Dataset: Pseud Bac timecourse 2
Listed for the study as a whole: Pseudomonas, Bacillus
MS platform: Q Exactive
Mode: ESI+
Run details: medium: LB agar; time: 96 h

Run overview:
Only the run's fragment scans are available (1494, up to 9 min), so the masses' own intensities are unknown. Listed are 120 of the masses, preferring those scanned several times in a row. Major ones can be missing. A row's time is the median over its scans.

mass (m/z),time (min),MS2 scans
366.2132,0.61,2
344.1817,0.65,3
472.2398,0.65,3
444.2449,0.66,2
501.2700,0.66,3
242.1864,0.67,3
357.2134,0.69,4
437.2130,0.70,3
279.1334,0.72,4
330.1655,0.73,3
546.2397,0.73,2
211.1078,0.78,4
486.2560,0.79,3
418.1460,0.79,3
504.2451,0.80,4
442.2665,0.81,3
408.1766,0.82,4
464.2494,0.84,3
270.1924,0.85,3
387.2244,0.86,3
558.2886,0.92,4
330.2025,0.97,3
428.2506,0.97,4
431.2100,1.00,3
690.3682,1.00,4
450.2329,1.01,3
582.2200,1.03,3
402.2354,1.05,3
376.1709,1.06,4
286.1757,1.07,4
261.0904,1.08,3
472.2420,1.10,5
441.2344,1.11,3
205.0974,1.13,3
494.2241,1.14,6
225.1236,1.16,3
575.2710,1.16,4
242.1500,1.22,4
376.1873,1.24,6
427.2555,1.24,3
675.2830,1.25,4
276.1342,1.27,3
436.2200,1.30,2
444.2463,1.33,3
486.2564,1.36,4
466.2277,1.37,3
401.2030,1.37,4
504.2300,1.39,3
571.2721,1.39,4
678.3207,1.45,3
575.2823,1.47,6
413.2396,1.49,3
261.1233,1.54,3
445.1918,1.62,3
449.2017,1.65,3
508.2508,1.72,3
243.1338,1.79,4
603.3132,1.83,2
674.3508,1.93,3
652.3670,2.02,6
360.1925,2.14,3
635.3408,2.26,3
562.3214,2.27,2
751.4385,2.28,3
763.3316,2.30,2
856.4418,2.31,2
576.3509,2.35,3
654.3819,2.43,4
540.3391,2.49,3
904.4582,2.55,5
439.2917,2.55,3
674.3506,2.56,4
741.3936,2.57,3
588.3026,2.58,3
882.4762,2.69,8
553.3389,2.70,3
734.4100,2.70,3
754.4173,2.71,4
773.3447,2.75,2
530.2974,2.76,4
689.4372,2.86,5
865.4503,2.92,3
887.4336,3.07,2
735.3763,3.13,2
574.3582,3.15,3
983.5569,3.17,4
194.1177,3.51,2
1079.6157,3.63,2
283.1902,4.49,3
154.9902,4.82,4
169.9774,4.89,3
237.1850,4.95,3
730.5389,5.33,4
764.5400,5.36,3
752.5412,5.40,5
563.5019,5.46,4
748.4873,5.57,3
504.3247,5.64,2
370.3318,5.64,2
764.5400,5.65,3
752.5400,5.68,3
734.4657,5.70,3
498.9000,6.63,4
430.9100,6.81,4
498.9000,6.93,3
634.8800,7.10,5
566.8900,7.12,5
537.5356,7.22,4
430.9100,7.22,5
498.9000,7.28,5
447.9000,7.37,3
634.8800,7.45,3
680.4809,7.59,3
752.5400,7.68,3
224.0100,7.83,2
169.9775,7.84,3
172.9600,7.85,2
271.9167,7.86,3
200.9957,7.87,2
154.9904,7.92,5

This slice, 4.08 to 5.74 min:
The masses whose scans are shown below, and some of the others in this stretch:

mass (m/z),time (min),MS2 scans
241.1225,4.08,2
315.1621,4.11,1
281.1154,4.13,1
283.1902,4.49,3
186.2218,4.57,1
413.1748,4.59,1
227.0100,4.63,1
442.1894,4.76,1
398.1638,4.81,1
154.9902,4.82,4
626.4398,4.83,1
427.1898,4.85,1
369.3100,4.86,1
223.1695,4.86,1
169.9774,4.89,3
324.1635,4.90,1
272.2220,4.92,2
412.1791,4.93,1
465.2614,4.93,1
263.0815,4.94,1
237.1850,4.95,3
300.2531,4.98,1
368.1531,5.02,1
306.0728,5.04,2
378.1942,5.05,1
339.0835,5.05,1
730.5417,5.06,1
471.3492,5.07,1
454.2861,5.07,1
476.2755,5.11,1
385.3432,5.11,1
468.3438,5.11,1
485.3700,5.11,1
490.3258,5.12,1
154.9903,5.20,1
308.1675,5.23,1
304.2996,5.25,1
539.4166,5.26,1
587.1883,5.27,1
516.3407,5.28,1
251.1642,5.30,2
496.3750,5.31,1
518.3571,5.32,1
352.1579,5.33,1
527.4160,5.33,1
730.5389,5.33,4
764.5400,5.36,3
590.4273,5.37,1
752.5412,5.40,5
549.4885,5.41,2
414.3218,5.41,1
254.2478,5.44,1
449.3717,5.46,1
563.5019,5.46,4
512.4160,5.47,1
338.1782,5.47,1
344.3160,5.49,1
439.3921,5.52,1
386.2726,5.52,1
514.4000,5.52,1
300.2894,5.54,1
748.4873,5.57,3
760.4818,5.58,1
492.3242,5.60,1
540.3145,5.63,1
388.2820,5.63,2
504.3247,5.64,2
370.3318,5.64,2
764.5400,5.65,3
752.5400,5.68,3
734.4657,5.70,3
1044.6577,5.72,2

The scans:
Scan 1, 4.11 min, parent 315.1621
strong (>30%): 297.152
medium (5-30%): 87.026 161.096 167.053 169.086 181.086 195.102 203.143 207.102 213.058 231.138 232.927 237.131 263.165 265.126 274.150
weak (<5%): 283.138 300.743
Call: Ranked ion formulas (unconfirmed): C16H27O4S+ 0.32. Losses from the precursor: H2O to 297.152.

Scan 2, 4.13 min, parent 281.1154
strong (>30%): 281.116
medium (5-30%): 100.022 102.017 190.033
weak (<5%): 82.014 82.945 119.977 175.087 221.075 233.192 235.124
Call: Tentative composition C16H18NaO3+. Another ion of the same compound would help confirm this.

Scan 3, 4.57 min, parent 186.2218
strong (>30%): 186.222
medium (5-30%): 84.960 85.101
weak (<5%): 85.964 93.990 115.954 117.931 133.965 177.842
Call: Composition C12H28N+; not identified further.

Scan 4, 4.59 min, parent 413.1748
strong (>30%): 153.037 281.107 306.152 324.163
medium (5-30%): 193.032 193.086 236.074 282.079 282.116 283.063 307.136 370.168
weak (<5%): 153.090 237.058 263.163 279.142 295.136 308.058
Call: Ranked ion formulas (unconfirmed): C19H29N2O6S+ 0.23.

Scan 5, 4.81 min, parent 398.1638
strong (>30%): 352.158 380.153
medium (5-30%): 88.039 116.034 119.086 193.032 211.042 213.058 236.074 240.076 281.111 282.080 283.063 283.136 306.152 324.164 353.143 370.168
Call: Tentative composition C19H28NO6S+.
Annotated peaks: 88.039: C3H6NO2+; 116.034: C4H6NO3+; 119.086: C9H11+; 193.032: C10H9O2S+; 211.042: C10H11O3S+ loss of C9H17NO3; 213.058: C10H13O3S+ loss of C9H15NO3; 236.074: C12H14NO2S+ loss of C7H14O4; 282.080: C13H16NO4S+ loss of C6H12O2; 283.063: C13H15O5S+ loss of C6H13NO; 283.136: C15H23O3S+ loss of C4H5NO3; 306.152: C17H24NO2S+ loss of C2H4O4; 324.164: C17H26NO3S+ loss of C2H2O3; 352.158: C18H26NO4S+ loss of CH2O2; 353.143: C18H25O5S+ loss of CH3NO; 370.168: C18H28NO5S+ loss of CO; 380.153: C19H26NO5S+ loss of H2O

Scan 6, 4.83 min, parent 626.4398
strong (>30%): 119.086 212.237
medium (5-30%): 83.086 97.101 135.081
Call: Ranked ion formulas (unconfirmed): C31H65NO9P+ 0.46; C38H60NO6+ 0.10. Small ions: 135.081 C9H11O+, 119.086 C9H11+, 97.101 C7H13+, 83.086 C6H11+.

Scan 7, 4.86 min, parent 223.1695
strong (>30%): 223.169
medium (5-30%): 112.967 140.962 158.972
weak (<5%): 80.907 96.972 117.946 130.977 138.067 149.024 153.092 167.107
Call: Losses from the precursor: C4H8 to 167.107. Small ions: 153.092 C9H13O2+.

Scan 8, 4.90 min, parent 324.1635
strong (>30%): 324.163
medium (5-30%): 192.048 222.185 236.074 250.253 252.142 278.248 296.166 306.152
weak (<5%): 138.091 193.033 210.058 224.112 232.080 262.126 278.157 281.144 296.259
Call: Ion C17H26NO3S+, likely [M+H]+ of C17H25NO3S; structure open. A better scan would help confirm this.
Annotated peaks: 138.091: C8H12NO+ loss of C9H14O2S; 192.048: C10H10NOS+ loss of C7H16O2; 193.033: C10H9O2S+ loss of C7H17NO; 210.058: C10H12NO2S+ loss of C7H14O; 222.185: C14H24NO+ loss of C3H2O2S; 236.074: C12H14NO2S+ loss of C5H12O; 252.142: C14H22NOS+ loss of C3H4O2; 262.126: C15H20NOS+ loss of C2H6O2; 278.157: C16H24NOS+ loss of CH2O2; 281.144: C15H23NO2S+•; 306.152: C17H24NO2S+ loss of H2O; 324.163: C17H26NO3S+ precursor

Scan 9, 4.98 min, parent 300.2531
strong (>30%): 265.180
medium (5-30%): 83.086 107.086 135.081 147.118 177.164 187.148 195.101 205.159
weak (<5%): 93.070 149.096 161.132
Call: Small ions: 83.086 C6H11+.

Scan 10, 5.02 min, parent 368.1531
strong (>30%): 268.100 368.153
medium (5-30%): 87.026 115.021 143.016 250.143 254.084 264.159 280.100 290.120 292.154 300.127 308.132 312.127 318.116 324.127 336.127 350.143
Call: Ion C18H26NO5S+, likely [M+H]+ of C18H25NO5S; structure open.
Annotated peaks: 87.026: C4H7S+; 115.021: C5H7OS+; 143.016: C6H7O2S+; 250.143: C14H20NO3+ loss of C4H6O2S; 254.084: C12H16NO3S+ loss of C6H10O2; 264.159: C15H22NO3+ loss of C3H4O2S; 268.100: C13H18NO3S+ loss of C5H8O2; 280.100: C14H18NO3S+ loss of C4H8O2; 290.120: C16H20NO2S+ loss of C2H6O3; 292.154: C16H22NO4+ loss of C2H4OS; 300.127: C14H22NO4S+ loss of C4H4O; 308.132: C16H22NO3S+ loss of C2H4O2; 312.127: C15H22NO4S+ loss of C3H4O; 318.116: C17H20NO3S+; 324.127: C16H22NO4S+ loss of C2H4O; 336.127: C17H22NO4S+ loss of CH4O; 350.143: C18H24NO4S+ loss of H2O; 368.153: C18H26NO5S+ precursor

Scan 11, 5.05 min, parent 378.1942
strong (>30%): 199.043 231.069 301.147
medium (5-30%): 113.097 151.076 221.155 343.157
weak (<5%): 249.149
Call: Ranked ion formulas (unconfirmed): C20H29ClN3O2+ 0.57; C19H29N3O3P+ 0.11. If right, neutral C20H28ClN3O2, [M+H]+. If C20H29ClN3O2+: fragment formulas: 343.157 C20H24ClN2O+, 301.147 C18H22ClN2+, 231.069 C13H12ClN2+, 151.076 C9H11O2+, 113.097 C7H13O+.

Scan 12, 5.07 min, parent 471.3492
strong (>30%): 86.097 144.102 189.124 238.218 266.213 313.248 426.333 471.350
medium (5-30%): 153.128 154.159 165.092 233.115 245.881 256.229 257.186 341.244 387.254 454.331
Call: Small ions: 165.092 C10H13O2+, 154.159 C10H20N+, 153.128 C10H17O+, 144.102 C7H14NO2+, 86.097 C5H12N+. Often a marker: 86.097 (leucine or isoleucine immonium); isomers are possible.

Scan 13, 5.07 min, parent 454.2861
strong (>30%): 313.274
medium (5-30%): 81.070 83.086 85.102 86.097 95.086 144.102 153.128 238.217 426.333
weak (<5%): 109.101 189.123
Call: Small ions: 153.128 C10H17O+, 144.102 C7H14NO2+, 95.086 C7H11+, 86.097 C5H12N+, 85.102 C6H13+, 83.086 C6H11+, 81.070 C6H9+. Often a marker: 86.097 (leucine or isoleucine immonium); isomers are possible.

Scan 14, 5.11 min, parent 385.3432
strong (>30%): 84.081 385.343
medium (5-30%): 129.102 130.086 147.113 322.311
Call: [M+H]+ of C22H44N2O3; probably Lys-C16:0, CCCCCCCCCCCCCCCC(=O)NC(CCCCN)C(=O)O or a near isomer.
Annotated peaks: 84.081: C5H10N+; 129.102: C6H13N2O+; 130.086: C6H12NO2+; 147.113: C6H15N2O2+; 322.311: C21H40NO+ loss of CH5NO2; 385.343: C22H45N2O3+ precursor

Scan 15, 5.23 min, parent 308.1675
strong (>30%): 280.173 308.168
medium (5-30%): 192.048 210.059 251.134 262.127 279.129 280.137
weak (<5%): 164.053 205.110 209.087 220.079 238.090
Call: Ranked ion formulas (unconfirmed): C17H26NO2S+ 0.86. If right, neutral C17H25NO2S, [M+H]+. If C17H26NO2S+: assigned product ions: 280.173 C16H26NOS+, 280.137 C15H22NO2S+, 262.127 C15H20NOS+, 238.090 C12H16NO2S+, 220.079 C12H14NOS+, 210.059 C10H12NO2S+, 192.048 C10H10NOS+, 164.053 C9H10NS+. Losses from the precursor: CO to 280.173, C2H4 to 280.137, C2H6O to 262.127.

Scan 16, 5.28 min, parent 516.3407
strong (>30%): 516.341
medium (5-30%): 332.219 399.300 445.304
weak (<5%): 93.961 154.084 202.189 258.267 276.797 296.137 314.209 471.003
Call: Ion C27H47N3NaO5+, likely [M+Na]+ of C27H47N3O5; structure open.
Annotated peaks: 154.084: C6H13NNaO2+; 314.209: C18H29NNaO2+; 445.304: C24H42N2NaO4+ loss of C3H5NO; 516.341: C27H47N3NaO5+ precursor

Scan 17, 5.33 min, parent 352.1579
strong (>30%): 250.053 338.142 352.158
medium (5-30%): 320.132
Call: Ranked ion formulas (unconfirmed): C18H26NO4S+ 0.56; C12H27NNaO9+ 0.43. If right, neutral C18H25NO4S, [M+H]+. If C18H26NO4S+: assigned product ions: 338.142 C17H24NO4S+, 320.132 C17H22NO3S+, 250.053 C12H12NO3S+. Losses from the precursor: CH4O to 320.132.

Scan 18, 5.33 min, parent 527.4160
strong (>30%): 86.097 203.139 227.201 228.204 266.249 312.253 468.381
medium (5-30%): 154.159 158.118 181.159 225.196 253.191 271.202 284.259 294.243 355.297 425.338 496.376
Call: Small ions: 158.118 C8H16NO2+, 154.159 C10H20N+, 86.097 C5H12N+. Often a marker: 86.097 (leucine or isoleucine immonium); isomers are possible.

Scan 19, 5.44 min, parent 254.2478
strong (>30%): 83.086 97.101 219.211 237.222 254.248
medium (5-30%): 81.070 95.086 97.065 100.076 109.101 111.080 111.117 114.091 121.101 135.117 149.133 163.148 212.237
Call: Ion C16H32NO+, likely [M+H]+ of C16H31NO; structure open. Class: Fatty Acyls.
Annotated peaks: 81.070: C6H9+ loss of C10H23NO; 83.086: C6H11+ loss of C10H21NO; 95.086: C7H11+ loss of C9H21NO; 97.065: C6H9O+ loss of C10H23N; 97.101: C7H13+ loss of C9H19NO; 100.076: C5H10NO+ loss of C11H22; 109.101: C8H13+ loss of C8H19NO; 111.080: C7H11O+ loss of C9H21N; 111.117: C8H15+ loss of C8H17NO; 114.091: C6H12NO+ loss of C10H20; 121.101: C9H13+; 135.117: C10H15+; 212.237: C14H30N+ loss of C2H2O; 219.211: C16H27+ loss of H2O + NH3; 237.222: C16H29O+ loss of NH3; 254.248: C16H32NO+ precursor

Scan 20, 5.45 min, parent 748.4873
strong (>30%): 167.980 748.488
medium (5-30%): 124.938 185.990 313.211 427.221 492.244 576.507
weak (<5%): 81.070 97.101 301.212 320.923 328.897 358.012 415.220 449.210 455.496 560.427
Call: Small ions: 97.101 C7H13+, 81.070 C6H9+.

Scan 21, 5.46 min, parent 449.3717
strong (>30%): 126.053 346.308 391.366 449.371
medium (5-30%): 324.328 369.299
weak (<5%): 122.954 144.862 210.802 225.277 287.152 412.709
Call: [M+Na]+ of C25H50N2O3; a weak lead is carboxymethyl-dimethyl-[3-(octadecanoylamino)propyl]azanium, CCCCCCCCCCCCCCCCCC(=O)NCCC[N+](C)(C)CC(=O)[O-] or something close to it.
Annotated peaks: 126.053: C4H9NNaO2+; 346.308: C21H41NNaO+ loss of C4H9NO2; 391.366: C23H48N2NaO+ loss of C2H2O2; 449.371: C25H50N2NaO3+ precursor

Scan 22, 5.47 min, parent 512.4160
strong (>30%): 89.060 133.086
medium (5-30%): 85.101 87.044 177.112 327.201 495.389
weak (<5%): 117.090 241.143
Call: [M+NH4]+ of C26H54O8; a weak lead is Dodecylheptaglycol, CCCCCCCCCCCCOCCOCCOCCOCCOCCOCCOCCO or something close to it. Class: Organooxygen compounds.
Annotated peaks: 85.101: C6H13+; 87.044: C4H7O2+; 89.060: C4H9O2+; 117.090: C6H13O2+; 133.086: C6H13O3+; 177.112: C8H17O4+; 241.143: C13H21O4+; 327.201: C14H31O8+ loss of C12H27N; 495.389: C26H55O8+ loss of NH3

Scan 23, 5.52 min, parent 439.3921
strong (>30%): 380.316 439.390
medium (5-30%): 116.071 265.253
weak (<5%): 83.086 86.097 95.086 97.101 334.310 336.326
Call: Small ions: 116.071 C5H10NO2+, 97.101 C7H13+, 95.086 C7H11+, 86.097 C5H12N+, 83.086 C6H11+.

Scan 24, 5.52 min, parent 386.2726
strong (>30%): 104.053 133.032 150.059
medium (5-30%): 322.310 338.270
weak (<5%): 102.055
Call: Probably FA 16:1 amide of methionine, C21H39NO3S, as [M+H]+.
Annotated peaks: 102.055: C4H8NO2+; 104.053: C4H10NS+; 133.032: C5H9O2S+; 150.059: C5H12NO2S+; 322.310: C21H40NO+ loss of O2S; 338.270: C20H36NO3+ loss of CH4S

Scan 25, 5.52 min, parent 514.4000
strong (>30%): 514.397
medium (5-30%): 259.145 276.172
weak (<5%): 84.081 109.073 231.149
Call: Ranked ion formulas (unconfirmed): C31H52N3O3+ 0.32. Small ions: 84.081 C5H10N+.

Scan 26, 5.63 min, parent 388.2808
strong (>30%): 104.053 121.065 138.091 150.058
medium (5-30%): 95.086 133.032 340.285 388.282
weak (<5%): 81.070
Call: Small ions: 138.091 C8H12NO+, 121.065 C8H9O+, 95.086 C7H11+.

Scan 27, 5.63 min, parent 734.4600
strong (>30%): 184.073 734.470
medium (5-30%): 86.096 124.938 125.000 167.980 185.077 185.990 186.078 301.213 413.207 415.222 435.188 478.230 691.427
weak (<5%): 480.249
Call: Tentative composition C37H69NO11P+.
Annotated peaks: 86.096: C5H12N+; 125.000: C2H6O4P+; 184.073: C5H15NO4P+; 413.207: C21H34O6P+
Candidates for C37H68NO11P [M+H]+, with the chance of each: CCCCCCCCCCCCCCCC(=O)OCC(COP(=O)([O-])OCC[N+](C)(C)C)OC(=O)CCCCCCCC(=O)C=CC(=O)OC (in silico) (9%); other (91%)

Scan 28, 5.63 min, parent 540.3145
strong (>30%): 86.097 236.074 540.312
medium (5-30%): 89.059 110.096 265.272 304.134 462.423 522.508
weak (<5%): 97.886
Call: Ranked ion formulas (unconfirmed): C32H46NO4S+ 0.70. If C32H46NO4S+: assigned product ions: 304.134 C20H18NO2+, 236.074 C12H14NO2S+, 110.096 C7H12N+, 86.097 C5H12N+.

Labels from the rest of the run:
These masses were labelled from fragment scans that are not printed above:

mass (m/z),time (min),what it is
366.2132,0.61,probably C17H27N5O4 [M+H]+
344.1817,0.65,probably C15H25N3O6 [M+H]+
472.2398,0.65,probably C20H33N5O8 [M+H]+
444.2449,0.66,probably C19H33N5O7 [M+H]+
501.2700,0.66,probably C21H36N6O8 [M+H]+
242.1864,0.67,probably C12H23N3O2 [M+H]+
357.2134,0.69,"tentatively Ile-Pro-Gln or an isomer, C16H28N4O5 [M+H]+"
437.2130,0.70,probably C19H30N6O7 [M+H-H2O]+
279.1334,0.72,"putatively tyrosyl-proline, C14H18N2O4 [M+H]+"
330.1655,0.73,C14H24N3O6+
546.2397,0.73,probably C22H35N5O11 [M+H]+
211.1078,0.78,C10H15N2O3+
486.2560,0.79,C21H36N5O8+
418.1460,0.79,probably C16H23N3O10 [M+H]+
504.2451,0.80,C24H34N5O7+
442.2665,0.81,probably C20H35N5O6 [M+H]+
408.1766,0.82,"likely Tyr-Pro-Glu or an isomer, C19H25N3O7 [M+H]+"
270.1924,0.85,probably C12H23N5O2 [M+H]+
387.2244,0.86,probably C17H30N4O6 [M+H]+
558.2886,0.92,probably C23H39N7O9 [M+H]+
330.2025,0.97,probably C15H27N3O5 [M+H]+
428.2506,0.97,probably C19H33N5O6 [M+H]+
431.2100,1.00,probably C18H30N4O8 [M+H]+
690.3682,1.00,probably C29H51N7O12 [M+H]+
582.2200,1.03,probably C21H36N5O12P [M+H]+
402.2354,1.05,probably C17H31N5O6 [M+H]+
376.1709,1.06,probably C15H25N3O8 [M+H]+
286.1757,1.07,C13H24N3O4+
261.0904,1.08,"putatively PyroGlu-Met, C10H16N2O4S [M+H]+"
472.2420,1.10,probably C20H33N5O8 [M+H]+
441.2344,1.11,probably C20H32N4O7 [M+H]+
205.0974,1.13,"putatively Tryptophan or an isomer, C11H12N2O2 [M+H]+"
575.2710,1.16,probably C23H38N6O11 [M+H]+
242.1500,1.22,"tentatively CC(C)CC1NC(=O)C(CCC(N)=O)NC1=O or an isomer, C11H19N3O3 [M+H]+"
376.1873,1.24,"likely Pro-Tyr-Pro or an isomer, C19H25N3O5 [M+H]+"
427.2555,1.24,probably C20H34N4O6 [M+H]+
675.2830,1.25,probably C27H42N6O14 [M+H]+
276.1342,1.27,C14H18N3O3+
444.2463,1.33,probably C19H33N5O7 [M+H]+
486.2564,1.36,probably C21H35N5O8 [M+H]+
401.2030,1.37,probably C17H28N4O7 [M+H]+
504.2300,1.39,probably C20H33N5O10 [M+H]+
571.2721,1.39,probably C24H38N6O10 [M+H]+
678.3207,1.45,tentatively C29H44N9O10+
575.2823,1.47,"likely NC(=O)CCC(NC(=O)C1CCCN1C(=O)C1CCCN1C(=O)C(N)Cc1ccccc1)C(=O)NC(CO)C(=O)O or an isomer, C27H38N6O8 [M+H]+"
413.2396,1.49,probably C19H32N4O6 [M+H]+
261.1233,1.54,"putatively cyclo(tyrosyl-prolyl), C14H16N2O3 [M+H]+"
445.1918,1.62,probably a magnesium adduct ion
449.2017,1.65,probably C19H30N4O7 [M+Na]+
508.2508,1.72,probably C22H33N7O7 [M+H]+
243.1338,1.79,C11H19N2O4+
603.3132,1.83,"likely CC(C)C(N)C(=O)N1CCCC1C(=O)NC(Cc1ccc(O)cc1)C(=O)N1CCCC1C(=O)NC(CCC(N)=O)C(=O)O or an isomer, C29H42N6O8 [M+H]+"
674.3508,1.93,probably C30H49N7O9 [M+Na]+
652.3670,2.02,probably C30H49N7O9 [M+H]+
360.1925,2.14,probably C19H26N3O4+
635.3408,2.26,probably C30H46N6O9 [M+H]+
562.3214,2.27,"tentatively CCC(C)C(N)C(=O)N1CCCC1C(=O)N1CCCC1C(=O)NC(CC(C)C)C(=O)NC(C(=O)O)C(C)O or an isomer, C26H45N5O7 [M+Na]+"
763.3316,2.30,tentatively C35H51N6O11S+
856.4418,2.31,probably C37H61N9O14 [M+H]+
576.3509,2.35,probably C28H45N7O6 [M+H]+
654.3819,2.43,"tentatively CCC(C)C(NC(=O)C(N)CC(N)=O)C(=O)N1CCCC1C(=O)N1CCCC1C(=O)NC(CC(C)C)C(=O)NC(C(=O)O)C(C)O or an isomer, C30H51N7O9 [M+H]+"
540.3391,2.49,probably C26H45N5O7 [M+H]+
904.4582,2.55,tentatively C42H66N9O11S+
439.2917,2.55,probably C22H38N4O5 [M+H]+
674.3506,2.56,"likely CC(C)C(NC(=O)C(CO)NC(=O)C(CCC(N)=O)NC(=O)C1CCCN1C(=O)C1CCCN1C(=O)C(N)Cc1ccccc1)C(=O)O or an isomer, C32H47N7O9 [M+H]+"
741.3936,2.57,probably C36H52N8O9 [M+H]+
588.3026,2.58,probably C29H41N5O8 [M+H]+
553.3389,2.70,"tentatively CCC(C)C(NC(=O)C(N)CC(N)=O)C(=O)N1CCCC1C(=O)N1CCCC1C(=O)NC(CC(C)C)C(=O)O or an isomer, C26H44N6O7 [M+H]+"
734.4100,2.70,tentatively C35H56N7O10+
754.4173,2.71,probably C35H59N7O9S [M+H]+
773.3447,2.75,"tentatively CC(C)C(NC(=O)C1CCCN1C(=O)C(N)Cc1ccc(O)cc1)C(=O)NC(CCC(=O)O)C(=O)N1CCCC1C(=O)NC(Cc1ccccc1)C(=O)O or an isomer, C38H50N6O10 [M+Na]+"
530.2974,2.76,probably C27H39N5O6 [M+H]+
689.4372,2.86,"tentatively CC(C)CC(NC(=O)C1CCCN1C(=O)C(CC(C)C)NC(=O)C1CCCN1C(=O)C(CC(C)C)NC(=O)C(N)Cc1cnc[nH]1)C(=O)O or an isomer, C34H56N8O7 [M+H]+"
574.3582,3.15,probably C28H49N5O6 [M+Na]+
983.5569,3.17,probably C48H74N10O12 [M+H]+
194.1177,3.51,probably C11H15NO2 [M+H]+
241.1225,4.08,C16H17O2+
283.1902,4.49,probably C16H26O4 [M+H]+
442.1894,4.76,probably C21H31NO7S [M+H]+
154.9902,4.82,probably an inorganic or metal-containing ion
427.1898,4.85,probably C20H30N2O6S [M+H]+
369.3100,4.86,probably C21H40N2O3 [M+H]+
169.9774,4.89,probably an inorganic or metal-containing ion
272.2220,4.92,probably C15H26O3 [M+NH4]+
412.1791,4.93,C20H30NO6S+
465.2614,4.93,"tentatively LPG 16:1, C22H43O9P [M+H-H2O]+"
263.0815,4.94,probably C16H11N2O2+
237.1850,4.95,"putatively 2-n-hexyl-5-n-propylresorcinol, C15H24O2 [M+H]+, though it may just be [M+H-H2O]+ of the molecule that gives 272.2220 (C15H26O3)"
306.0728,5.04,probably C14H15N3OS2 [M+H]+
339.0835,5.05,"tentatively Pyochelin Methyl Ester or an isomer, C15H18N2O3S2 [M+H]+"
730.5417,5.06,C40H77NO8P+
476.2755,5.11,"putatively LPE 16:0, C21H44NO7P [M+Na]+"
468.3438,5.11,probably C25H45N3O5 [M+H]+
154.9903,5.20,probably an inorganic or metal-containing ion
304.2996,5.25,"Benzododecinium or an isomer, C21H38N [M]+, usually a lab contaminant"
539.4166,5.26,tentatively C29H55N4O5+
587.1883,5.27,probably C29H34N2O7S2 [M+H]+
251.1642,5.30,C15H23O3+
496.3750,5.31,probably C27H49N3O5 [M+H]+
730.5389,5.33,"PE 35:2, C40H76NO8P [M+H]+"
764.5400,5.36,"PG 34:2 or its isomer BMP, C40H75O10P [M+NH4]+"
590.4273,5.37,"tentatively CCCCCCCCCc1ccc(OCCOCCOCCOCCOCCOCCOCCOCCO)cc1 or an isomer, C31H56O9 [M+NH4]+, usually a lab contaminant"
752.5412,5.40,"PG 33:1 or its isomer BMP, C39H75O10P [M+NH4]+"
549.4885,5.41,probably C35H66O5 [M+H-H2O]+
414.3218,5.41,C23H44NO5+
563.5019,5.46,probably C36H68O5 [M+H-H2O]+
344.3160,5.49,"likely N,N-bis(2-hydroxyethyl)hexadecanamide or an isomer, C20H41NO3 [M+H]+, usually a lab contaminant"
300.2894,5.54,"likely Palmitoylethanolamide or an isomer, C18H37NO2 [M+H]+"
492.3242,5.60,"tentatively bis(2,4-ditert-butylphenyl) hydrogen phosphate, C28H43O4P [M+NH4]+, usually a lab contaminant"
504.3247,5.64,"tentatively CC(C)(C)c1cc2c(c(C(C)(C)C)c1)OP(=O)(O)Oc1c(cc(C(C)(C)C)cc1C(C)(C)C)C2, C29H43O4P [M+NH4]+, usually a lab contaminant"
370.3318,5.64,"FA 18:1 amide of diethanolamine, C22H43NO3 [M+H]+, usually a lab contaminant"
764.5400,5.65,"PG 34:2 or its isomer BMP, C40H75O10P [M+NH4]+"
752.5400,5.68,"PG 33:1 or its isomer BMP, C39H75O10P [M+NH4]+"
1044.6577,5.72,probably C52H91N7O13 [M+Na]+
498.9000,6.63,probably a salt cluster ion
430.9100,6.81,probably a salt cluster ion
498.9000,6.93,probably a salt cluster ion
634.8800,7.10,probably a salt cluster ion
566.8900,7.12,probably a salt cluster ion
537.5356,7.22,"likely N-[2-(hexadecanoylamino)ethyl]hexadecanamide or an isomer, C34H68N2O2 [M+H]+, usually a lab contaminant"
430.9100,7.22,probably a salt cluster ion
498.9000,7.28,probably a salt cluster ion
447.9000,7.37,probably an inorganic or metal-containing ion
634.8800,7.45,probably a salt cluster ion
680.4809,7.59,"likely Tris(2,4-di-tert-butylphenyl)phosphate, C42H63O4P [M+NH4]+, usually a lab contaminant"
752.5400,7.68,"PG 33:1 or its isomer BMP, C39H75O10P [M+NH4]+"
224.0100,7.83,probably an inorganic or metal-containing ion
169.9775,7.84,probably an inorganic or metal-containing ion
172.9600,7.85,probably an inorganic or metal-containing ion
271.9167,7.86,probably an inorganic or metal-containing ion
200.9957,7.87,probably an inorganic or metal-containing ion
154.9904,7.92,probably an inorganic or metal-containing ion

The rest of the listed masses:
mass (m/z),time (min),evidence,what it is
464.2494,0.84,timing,probably [M+Na]+ of the molecule that gives 442.2665 (C20H35N5O6)
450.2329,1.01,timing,probably [M+Na]+ of the molecule that gives 428.2506 (C19H33N5O6)
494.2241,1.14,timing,probably [M+Na]+ of the molecule that gives 472.2420 (C20H33N5O8)
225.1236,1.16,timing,probably [M+H-NH3]+ of the molecule that gives 242.1500 (tentatively CC(C)CC1NC(=O)C(CCC(N)=O)NC1=O or an isomer)
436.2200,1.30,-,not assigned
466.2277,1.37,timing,probably [M+Na]+ of the molecule that gives 444.2463 (C19H33N5O7)
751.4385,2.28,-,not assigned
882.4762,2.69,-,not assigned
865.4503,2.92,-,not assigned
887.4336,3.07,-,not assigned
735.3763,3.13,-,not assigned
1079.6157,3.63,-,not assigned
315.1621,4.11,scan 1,not assigned
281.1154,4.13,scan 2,tentatively C16H18NaO3+
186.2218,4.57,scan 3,probably C12H28N+
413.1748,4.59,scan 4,not assigned
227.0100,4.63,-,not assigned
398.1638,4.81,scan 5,tentatively C19H28NO6S+
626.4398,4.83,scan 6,not assigned
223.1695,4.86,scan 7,not assigned
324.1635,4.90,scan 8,probably C17H25NO3S [M+H]+
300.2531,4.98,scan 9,not assigned
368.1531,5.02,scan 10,probably C18H25NO5S [M+H]+
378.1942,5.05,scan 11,not assigned
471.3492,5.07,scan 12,not assigned
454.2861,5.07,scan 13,not assigned
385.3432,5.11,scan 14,"likely Lys-C16:0 or an isomer, C22H44N2O3 [M+H]+"
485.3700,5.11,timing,probably [M+NH4]+ of the molecule that gives 468.3438 (C25H45N3O5)
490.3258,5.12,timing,probably [M+Na]+ of the molecule that gives 468.3438 (C25H45N3O5)
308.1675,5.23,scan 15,not assigned
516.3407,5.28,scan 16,probably C27H47N3O5 [M+Na]+
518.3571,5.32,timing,probably [M+Na]+ of the molecule that gives 496.3750 (C27H49N3O5)
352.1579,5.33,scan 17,not assigned
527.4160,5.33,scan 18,not assigned
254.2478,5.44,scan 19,probably C16H31NO [M+H]+
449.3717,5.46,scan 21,"tentatively carboxymethyl-dimethyl-[3-(octadecanoylamino)propyl]azanium or an isomer, C25H50N2O3 [M+Na]+, usually a lab contaminant"
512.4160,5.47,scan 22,"tentatively Dodecylheptaglycol or an isomer, C26H54O8 [M+NH4]+, usually a lab contaminant"
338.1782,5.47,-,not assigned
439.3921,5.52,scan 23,not assigned
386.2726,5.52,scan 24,"likely FA 16:1 amide of methionine, C21H39NO3S [M+H]+"
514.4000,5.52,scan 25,not assigned
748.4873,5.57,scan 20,not assigned
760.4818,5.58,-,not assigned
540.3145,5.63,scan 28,not assigned
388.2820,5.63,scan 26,not assigned
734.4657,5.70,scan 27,tentatively C37H69NO11P+

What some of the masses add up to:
- At 0.81 min, 2 masses probably come from one molecule, C20H35N5O6: 442.2665 [M+H]+ and 464.2494 [M+Na]+.
- At 0.97 min, 2 masses probably come from one molecule, C19H33N5O6: 428.2506 [M+H]+ and 450.2329 [M+Na]+.
- At 1.10 min, 2 masses probably come from one molecule, C20H33N5O8: 472.2420 [M+H]+ and 494.2241 [M+Na]+.
- At 1.22 min, 2 masses probably come from one molecule, tentatively CC(C)CC1NC(=O)C(CCC(N)=O)NC1=O or an isomer (C11H19N3O3): 242.1500 [M+H]+ and 225.1236 [M+H-NH3]+.
- At 1.33 min, 2 masses probably come from one molecule, C19H33N5O7: 444.2463 [M+H]+ and 466.2277 [M+Na]+.
- At 5.11 min, 3 masses probably come from one molecule, C25H45N3O5: 468.3438 [M+H]+, 490.3258 [M+Na]+ and 485.3700 [M+NH4]+.
- At 5.31 min, 2 masses probably come from one molecule, C27H49N3O5: 496.3750 [M+H]+ and 518.3571 [M+Na]+.